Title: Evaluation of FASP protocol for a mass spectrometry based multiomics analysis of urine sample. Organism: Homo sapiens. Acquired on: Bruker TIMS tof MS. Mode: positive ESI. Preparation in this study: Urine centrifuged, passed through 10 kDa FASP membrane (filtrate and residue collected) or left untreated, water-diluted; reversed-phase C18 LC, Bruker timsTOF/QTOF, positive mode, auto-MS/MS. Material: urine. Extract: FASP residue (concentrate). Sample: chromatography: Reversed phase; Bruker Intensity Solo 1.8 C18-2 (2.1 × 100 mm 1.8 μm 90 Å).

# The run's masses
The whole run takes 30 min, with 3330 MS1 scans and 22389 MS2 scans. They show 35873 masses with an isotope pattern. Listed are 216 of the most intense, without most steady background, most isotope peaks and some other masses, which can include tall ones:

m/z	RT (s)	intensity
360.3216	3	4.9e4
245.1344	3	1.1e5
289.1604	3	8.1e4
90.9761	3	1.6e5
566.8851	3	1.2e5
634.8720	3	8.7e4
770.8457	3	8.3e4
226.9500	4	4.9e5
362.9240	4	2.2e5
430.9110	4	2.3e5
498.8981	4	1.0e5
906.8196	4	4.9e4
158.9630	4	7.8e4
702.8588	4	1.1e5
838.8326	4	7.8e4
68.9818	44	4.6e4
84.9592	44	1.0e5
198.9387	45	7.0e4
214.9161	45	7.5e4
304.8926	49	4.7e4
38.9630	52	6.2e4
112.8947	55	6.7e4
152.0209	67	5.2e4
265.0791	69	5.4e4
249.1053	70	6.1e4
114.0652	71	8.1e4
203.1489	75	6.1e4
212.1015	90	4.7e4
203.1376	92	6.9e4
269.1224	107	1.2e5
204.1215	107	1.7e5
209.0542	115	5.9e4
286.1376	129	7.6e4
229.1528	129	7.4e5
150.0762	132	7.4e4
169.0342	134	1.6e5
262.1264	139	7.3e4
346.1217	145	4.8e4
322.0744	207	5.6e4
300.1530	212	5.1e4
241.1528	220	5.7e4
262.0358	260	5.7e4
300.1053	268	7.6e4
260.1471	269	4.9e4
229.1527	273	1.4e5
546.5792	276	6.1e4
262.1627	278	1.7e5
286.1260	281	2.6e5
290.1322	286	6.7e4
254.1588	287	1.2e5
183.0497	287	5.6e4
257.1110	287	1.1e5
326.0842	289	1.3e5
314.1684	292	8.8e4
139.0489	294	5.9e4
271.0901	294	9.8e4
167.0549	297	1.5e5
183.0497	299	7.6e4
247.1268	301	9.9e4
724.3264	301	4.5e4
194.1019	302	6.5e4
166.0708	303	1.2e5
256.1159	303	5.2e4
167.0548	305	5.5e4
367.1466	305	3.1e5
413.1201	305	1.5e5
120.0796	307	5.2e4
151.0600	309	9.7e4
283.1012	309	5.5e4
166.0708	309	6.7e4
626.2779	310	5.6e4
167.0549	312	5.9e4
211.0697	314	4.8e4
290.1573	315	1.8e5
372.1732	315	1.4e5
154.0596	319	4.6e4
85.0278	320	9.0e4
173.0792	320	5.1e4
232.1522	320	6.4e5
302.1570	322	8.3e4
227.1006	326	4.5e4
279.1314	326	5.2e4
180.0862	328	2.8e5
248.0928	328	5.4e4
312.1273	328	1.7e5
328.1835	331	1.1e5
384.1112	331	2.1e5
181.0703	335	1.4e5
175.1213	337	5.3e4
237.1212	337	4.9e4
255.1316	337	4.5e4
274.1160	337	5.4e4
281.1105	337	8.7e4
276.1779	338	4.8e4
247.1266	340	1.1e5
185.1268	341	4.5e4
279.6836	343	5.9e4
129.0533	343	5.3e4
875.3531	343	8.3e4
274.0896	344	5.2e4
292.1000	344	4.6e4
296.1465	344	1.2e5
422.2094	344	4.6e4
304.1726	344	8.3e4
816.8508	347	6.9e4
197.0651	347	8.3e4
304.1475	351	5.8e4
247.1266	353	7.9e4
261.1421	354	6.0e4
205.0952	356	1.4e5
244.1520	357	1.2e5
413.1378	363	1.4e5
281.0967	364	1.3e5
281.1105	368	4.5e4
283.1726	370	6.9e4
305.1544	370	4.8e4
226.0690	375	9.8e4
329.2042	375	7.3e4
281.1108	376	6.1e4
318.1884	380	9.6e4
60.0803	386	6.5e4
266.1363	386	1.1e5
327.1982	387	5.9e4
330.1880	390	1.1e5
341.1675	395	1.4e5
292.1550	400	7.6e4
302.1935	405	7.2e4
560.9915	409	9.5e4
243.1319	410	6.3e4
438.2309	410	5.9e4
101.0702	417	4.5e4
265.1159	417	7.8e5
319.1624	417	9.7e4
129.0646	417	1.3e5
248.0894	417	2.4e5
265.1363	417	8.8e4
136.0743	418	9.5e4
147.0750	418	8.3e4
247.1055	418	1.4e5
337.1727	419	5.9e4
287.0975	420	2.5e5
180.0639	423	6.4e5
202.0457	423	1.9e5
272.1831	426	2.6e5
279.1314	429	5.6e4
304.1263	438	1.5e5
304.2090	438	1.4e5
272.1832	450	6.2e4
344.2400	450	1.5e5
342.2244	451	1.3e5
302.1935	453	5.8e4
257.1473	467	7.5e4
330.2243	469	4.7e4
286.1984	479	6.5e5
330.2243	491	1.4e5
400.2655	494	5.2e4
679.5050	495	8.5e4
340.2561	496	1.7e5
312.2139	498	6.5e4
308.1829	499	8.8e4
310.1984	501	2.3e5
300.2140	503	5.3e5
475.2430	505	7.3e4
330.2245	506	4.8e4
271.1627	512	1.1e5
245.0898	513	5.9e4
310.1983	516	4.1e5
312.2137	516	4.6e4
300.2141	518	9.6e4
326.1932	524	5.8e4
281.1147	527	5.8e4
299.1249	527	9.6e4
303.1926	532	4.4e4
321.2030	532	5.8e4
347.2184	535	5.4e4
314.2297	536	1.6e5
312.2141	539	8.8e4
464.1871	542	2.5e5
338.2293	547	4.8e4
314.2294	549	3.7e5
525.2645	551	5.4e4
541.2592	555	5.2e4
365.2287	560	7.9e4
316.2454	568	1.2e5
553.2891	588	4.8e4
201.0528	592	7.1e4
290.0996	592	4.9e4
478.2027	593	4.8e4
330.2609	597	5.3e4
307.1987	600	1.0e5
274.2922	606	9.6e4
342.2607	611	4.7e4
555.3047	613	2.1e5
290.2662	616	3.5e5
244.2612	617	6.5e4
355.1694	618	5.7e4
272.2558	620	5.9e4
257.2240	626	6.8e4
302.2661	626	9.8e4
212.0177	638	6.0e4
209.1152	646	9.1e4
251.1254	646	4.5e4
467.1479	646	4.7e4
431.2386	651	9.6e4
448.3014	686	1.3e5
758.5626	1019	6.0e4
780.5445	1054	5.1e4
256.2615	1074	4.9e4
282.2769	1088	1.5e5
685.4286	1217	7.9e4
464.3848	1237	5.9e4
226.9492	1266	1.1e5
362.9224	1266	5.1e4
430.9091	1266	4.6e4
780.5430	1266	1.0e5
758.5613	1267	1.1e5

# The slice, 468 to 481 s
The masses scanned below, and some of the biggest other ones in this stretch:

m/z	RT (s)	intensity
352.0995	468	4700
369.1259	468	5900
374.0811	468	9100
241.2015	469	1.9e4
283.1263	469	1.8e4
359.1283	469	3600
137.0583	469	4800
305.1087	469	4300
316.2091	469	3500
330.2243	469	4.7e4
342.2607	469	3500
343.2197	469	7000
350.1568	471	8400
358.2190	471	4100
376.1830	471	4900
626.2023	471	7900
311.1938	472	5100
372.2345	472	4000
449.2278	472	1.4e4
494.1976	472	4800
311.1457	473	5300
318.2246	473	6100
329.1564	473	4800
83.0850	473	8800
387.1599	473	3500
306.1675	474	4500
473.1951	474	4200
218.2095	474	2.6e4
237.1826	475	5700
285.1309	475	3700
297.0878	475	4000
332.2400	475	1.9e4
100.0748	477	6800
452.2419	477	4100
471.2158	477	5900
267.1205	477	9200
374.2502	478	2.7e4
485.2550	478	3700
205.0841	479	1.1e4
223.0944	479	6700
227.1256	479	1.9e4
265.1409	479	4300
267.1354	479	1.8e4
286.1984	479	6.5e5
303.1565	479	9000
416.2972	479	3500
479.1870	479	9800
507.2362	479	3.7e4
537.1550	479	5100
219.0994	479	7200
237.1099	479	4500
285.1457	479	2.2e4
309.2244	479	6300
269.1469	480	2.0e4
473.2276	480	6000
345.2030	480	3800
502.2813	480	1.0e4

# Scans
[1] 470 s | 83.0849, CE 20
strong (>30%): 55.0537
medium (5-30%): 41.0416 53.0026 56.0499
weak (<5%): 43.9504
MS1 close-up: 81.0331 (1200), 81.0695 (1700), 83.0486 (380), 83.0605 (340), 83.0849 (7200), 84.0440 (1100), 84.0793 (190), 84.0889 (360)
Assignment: Ion formula C6H11+; adduct and structure open. A better scan would help confirm this.
Peaks:
- 55.0537 C4H7+
Candidates for C6H12O [M+H-H2O]+, with the chance of each:
- 3-Hexen-1-ol, CCC=CCCO (7%)
- 1-hexen-3-ol, C=CC(O)CCC (5%)
- 1-Methylcyclopentanol, CC1(O)CCCC1 (4%)
- Cyclohexanol, OC1CCCCC1 (3%)
- 3-Methyl-1-penten-3-ol, C=CC(C)(O)CC (3%)
- not listed (78%)

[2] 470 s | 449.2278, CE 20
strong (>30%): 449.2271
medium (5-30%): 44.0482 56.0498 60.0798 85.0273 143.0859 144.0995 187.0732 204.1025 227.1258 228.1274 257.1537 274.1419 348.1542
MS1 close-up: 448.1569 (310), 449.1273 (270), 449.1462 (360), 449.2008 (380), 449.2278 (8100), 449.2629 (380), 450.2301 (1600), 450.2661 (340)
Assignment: Small ions: 85.0273 C4H5O2+. Often a marker: 85.0273 (the acylcarnitine marker); isomers are possible.

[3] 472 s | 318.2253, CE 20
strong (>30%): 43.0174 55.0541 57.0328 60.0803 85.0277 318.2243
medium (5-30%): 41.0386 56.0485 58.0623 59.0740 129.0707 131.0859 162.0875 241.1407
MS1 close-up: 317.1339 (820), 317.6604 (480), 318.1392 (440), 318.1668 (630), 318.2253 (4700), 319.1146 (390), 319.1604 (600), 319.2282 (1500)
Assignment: Lipid: CAR 9:0;O (C16H31NO5, [M+H]+).
Peaks:
- 318.2243 C16H32NO5+ precursor
- 241.1407 C13H21O4+
- 85.0277 C4H5O2+
- 60.0803 C3H10N+
- 57.0328 C3H5O+
- 56.0485 C3H6N+
- 55.0541 C4H7+
- 43.0174 C2H3O+
- 41.0386 C3H5+

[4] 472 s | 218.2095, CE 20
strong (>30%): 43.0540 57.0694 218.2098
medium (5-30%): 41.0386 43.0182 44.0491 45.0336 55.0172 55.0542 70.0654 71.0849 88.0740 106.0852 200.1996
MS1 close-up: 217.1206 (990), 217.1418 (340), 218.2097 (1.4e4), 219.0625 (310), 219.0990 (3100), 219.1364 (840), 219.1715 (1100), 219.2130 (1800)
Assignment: Ion formula C12H28NO2+; adduct and structure open. Likely class: Organonitrogen compounds.
Peaks:
- 218.2098 C12H28NO2+ precursor
- 200.1996 C12H26NO+
- 106.0852 C4H12NO2+
- 71.0849 C5H11+
- 70.0654 C4H8N+
- 57.0694 C4H9+
- 55.0542 C4H7+
- 55.0172 C3H3O+
- 45.0336 C2H5O+
- 44.0491 C2H6N+
- 43.0540 C3H7+
- 43.0182 C2H3O+
- 41.0386 C3H5+

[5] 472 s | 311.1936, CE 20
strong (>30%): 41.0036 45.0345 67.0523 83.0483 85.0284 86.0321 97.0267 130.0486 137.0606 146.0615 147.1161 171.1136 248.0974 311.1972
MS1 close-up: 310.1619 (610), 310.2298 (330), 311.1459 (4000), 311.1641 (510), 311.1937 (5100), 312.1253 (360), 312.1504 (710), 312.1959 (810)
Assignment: Tentative composition C16H27N2O4+. The spectrum may be mixed.

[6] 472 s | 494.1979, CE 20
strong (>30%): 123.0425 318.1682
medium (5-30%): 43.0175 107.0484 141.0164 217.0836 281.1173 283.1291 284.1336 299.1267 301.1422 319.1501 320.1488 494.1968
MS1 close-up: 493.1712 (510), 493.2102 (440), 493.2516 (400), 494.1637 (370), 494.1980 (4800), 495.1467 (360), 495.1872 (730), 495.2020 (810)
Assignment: Neutral losses: C6H8O6 to 318.1682. Small ions: 107.0484 C7H7O+, 43.0175 C2H3O+.

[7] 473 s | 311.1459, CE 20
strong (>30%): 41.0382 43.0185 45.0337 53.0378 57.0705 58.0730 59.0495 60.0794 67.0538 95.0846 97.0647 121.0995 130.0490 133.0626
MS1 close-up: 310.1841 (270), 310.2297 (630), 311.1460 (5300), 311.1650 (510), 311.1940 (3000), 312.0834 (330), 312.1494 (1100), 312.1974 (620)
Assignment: Tentative composition C16H23O6+.

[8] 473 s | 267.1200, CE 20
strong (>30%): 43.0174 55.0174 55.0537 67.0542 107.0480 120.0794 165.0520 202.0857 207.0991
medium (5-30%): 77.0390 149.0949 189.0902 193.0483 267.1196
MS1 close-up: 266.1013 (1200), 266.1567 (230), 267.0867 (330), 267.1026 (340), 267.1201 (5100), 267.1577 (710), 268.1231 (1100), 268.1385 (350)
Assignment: Neutral losses: C2H4O2 to 207.0991. Small ions: 149.0949 C10H13O+, 120.0794 C8H10N+, 107.0480 C7H7O+, 67.0542 C5H7+, 55.0537 C4H7+, 55.0174 C3H3O+, 43.0174 C2H3O+. Often a marker: 120.0794 (phenylalanine immonium); isomers are possible.

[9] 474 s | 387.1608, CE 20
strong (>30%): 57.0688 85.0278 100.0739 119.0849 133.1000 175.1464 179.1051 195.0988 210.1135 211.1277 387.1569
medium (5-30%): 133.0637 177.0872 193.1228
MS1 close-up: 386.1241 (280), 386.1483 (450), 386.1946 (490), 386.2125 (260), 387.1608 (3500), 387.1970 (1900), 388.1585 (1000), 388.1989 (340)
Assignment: Small ions: 133.1000 C10H13+, 119.0849 C9H11+, 85.0278 C4H5O2+.

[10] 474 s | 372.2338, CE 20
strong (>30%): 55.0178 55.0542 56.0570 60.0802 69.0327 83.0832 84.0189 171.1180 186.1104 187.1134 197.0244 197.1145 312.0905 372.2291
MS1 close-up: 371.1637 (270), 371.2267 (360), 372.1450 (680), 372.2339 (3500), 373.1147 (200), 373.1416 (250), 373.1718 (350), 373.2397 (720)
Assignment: Small ions: 69.0327 C4H5O+, 60.0802 C3H10N+, 55.0542 C4H7+, 55.0178 C3H3O+.

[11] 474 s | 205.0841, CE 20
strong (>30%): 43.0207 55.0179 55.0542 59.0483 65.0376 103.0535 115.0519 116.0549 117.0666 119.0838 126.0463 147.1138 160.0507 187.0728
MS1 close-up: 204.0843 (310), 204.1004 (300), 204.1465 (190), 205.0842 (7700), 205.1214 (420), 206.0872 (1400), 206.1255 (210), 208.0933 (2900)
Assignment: Tentative composition C12H13O3+.

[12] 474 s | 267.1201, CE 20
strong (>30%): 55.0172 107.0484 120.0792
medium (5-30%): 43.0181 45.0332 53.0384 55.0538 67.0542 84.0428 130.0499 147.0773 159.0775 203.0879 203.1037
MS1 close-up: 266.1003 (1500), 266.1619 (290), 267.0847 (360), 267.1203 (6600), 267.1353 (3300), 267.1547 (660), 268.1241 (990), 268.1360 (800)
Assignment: Small ions: 107.0484 C7H7O+, 67.0542 C5H7+, 55.0538 C4H7+, 55.0172 C3H3O+, 53.0384 C4H5+, 45.0332 C2H5O+.

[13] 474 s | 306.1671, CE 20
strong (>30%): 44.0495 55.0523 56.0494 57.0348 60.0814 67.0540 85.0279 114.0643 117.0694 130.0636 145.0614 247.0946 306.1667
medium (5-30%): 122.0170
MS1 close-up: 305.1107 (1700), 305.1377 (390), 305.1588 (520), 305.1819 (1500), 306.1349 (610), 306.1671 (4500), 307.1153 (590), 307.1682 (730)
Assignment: Tentative composition C17H24NO4+.
Peaks:
- 306.1667 C17H24NO4+ precursor
- 247.0946 C14H15O4+
- 130.0636 C9H8N+
- 117.0694 C9H9+
- 85.0279 C4H5O2+
- 67.0540 C5H7+
- 56.0494 C3H6N+
- 44.0495 C2H6N+

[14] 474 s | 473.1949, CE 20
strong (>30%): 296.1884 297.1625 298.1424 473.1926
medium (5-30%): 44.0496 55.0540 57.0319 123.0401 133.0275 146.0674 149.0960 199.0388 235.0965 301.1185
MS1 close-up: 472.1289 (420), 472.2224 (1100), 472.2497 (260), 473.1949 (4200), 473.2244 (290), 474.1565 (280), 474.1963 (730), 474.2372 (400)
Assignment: Small ions: 55.0540 C4H7+, 44.0496 C2H6N+.

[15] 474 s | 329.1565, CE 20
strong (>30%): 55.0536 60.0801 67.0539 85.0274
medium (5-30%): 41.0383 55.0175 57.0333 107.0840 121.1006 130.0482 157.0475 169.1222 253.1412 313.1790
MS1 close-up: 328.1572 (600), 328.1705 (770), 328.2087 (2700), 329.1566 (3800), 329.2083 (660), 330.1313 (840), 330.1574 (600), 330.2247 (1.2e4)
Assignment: Small ions: 121.1006 C9H13+, 85.0274 C4H5O2+, 67.0539 C5H7+, 60.0801 C3H10N+, 57.0333 C3H5O+, 55.0536 C4H7+, 55.0175 C3H3O+, 41.0383 C3H5+. Often a marker: 85.0274 (the acylcarnitine marker); isomers are possible.

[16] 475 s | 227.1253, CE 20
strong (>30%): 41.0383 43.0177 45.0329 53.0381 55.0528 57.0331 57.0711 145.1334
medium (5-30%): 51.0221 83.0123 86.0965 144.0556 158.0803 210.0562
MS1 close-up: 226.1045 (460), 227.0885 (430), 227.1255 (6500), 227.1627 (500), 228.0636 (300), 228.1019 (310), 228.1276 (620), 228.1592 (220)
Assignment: Small ions: 158.0803 C7H12NO3+, 57.0331 C3H5O+, 53.0381 C4H5+, 51.0221 C4H3+, 45.0329 C2H5O+, 43.0177 C2H3O+, 41.0383 C3H5+.

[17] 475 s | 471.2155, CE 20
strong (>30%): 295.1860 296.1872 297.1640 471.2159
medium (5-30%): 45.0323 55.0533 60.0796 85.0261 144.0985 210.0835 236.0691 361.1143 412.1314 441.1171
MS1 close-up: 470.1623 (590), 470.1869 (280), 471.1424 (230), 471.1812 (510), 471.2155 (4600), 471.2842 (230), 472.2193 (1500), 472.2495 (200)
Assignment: Neutral losses: C6H8O6 to 295.1860. Small ions: 55.0533 C4H7+.

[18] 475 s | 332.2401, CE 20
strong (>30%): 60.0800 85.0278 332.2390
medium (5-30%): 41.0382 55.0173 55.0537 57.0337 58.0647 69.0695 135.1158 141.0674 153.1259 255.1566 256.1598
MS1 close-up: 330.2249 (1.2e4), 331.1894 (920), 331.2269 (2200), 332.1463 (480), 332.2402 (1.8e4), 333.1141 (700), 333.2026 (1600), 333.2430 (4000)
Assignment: Level 3: CAR 10:0;O | C17H33NO5 | [M+H]+.
Peaks:
- 332.2390 C17H34NO5+ precursor
- 255.1566 C14H23O4+
- 153.1259 C10H17O+
- 135.1158 C10H15+
- 85.0278 C4H5O2+
- 69.0695 C5H9+
- 60.0800 C3H10N+
- 58.0647 C3H8N+
- 57.0337 C3H5O+
- 55.0537 C4H7+
- 55.0173 C3H3O+
- 41.0382 C3H5+

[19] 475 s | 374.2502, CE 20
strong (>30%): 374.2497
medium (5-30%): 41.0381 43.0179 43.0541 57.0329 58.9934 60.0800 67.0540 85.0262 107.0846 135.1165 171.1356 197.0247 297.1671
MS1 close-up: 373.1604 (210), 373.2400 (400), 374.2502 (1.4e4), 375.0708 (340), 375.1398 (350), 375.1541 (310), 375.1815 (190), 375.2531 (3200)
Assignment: Tentative composition C19H36NO6+.
Peaks:
- 374.2497 C19H36NO6+ precursor
- 297.1671 C16H25O5+
- 135.1165 C10H15+
- 107.0846 C8H11+
- 67.0540 C5H7+
- 60.0800 C3H10N+
- 57.0329 C3H5O+
- 43.0541 C3H7+
- 43.0179 C2H3O+
- 41.0381 C3H5+

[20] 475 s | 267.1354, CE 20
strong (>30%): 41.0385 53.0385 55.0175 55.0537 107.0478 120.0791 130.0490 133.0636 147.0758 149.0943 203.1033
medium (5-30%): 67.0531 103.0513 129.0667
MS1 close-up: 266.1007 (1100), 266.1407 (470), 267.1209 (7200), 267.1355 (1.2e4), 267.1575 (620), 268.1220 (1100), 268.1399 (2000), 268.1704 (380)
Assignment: Small ions: 147.0758 C5H11N2O3+, 55.0537 C4H7+, 55.0175 C3H3O+, 53.0385 C4H5+, 41.0385 C3H5+.

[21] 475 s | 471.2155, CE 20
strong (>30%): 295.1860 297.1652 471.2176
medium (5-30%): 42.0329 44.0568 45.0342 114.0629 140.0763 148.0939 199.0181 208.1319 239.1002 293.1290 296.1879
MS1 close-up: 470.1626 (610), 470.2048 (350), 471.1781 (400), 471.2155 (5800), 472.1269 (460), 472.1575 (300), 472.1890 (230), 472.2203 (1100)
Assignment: Neutral losses: C6H8O6 to 295.1860.

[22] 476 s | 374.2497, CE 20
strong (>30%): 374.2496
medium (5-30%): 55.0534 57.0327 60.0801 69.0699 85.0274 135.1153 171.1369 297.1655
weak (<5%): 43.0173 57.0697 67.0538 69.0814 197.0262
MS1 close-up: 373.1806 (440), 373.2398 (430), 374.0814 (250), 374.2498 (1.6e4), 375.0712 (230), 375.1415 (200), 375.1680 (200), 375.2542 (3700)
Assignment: Tentative composition C19H36NO6+. A better scan would help confirm this.
Peaks:
- 374.2496 C19H36NO6+ precursor
- 171.1369 C10H19O2+
- 135.1153 C10H15+
- 85.0274 C4H5O2+
- 69.0699 C5H9+
- 67.0538 C5H7+
- 60.0801 C3H10N+
- 57.0697 C4H9+
- 57.0327 C3H5O+
- 55.0534 C4H7+
- 43.0173 C2H3O+

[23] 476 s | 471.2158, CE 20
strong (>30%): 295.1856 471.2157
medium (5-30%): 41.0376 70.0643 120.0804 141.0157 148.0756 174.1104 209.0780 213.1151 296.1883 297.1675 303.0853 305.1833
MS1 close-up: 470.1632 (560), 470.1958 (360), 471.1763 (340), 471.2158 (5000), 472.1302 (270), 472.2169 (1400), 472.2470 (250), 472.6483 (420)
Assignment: Neutral losses: C6H8O6 to 295.1856. Small ions: 120.0804 C8H10N+, 70.0643 C4H8N+.

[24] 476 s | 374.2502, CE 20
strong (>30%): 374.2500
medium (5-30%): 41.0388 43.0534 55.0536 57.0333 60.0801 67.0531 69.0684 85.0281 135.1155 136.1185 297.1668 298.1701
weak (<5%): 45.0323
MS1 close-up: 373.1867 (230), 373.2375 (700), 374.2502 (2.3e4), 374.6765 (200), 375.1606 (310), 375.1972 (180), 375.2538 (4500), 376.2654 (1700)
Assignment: [M+H]+ of CAR 12:1;O2, C19H35NO6 (rule-based lipid annotation).
Peaks:
- 374.2500 C19H36NO6+ precursor
- 297.1668 C16H25O5+
- 135.1155 C10H15+
- 85.0281 C4H5O2+
- 69.0684 C5H9+
- 67.0531 C5H7+
- 60.0801 C3H10N+
- 57.0333 C3H5O+
- 55.0536 C4H7+
- 45.0323 C2H5O+
- 43.0534 C3H7+
- 41.0388 C3H5+

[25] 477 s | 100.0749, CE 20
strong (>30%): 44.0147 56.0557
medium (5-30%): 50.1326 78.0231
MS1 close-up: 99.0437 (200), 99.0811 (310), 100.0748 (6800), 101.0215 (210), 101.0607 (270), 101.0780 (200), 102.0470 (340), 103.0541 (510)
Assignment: Ion formula C5H10NO+; adduct and structure open. A better scan would help confirm this. Much of the strong signal is not assigned to this ion.

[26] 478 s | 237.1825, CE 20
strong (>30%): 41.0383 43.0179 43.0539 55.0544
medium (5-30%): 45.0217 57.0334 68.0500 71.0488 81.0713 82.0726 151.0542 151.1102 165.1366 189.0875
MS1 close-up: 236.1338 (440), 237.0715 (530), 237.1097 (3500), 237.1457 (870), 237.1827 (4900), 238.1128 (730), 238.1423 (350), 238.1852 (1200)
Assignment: Ion formula C15H25O2+; adduct and structure open.
Peaks:
- 151.1102 C10H15O+
- 71.0488 C4H7O+
- 57.0334 C3H5O+
- 55.0544 C4H7+
- 43.0539 C3H7+
- 43.0179 C2H3O+
- 41.0383 C3H5+
Candidates for C15H24O2 [M+H]+, with the chance of each:
- Geranyl tiglate, CC=C(C)C(=O)OCC=C(C)CCC=C(C)C (6%)
- farnesoic acid, CC(C)=CCCC(C)=CCCC(C)=CC(=O)O (5%)
- not listed (89%)

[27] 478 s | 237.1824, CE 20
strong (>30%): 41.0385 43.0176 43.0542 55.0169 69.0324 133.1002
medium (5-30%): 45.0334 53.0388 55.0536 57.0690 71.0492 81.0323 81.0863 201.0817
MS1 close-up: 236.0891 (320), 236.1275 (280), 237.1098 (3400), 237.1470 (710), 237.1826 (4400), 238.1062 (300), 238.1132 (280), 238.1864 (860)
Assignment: C15H25O2+; most likely C15H24O2 as [M+H]+. No structure assigned.
Peaks:
- 133.1002 C10H13+
- 81.0323 C5H5O+
- 71.0492 C4H7O+
- 69.0324 C4H5O+
- 57.0690 C4H9+
- 55.0536 C4H7+
- 55.0169 C3H3O+
- 53.0388 C4H5+
- 45.0334 C2H5O+
- 43.0542 C3H7+
- 43.0176 C2H3O+
- 41.0385 C3H5+

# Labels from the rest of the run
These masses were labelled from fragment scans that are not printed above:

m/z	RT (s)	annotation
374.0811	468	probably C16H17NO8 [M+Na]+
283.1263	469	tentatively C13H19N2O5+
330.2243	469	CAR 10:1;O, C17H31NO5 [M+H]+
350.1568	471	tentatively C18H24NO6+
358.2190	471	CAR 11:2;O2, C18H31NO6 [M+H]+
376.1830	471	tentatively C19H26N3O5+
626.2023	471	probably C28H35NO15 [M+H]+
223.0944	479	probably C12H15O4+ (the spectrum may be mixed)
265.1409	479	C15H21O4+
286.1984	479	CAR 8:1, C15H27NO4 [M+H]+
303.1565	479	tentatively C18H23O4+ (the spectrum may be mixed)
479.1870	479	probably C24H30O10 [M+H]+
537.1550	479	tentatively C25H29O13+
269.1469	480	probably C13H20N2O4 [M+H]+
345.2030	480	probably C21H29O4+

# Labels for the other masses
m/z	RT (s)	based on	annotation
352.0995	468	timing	probably [M+H]+ of the molecule that gives 374.0811 (C16H17NO8)
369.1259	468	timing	probably [M+NH4]+ of the molecule that gives 374.0811 (C16H17NO8)
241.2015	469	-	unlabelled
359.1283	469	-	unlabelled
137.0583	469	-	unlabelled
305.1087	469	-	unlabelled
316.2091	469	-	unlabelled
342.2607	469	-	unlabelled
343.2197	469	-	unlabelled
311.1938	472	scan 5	tentatively C16H27N2O4+ (the spectrum may be mixed)
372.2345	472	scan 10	unlabelled
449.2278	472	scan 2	unlabelled
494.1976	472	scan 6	unlabelled
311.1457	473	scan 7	tentatively C16H23O6+
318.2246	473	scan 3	CAR 9:0;O, C16H31NO5 [M+H]+
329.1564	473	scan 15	unlabelled
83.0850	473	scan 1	probably C6H11+
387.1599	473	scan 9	unlabelled
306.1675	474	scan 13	tentatively C17H24NO4+
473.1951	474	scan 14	unlabelled
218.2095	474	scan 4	C12H28NO2+
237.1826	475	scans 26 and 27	probably C15H24O2 [M+H]+
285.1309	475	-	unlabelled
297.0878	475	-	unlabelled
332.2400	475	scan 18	CAR 10:0;O, C17H33NO5 [M+H]+
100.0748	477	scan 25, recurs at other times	probably C5H10NO+ (the spectrum may be mixed) (perhaps background, or a peak's tail)
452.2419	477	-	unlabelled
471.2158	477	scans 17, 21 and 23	unlabelled
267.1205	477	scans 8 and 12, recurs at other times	unlabelled (perhaps background, or a peak's tail)
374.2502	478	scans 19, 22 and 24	CAR 12:1;O2, C19H35NO6 [M+H]+
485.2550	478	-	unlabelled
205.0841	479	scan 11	tentatively C12H13O3+
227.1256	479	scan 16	unlabelled
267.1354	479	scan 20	unlabelled
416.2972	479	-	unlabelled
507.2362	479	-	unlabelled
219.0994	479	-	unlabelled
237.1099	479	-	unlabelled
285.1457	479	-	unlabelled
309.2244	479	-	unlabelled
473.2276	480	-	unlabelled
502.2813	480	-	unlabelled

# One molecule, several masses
- At 468 s, 3 masses probably come from one molecule, C16H17NO8: 374.0811 [M+Na]+, 352.0995 [M+H]+ and 369.1259 [M+NH4]+.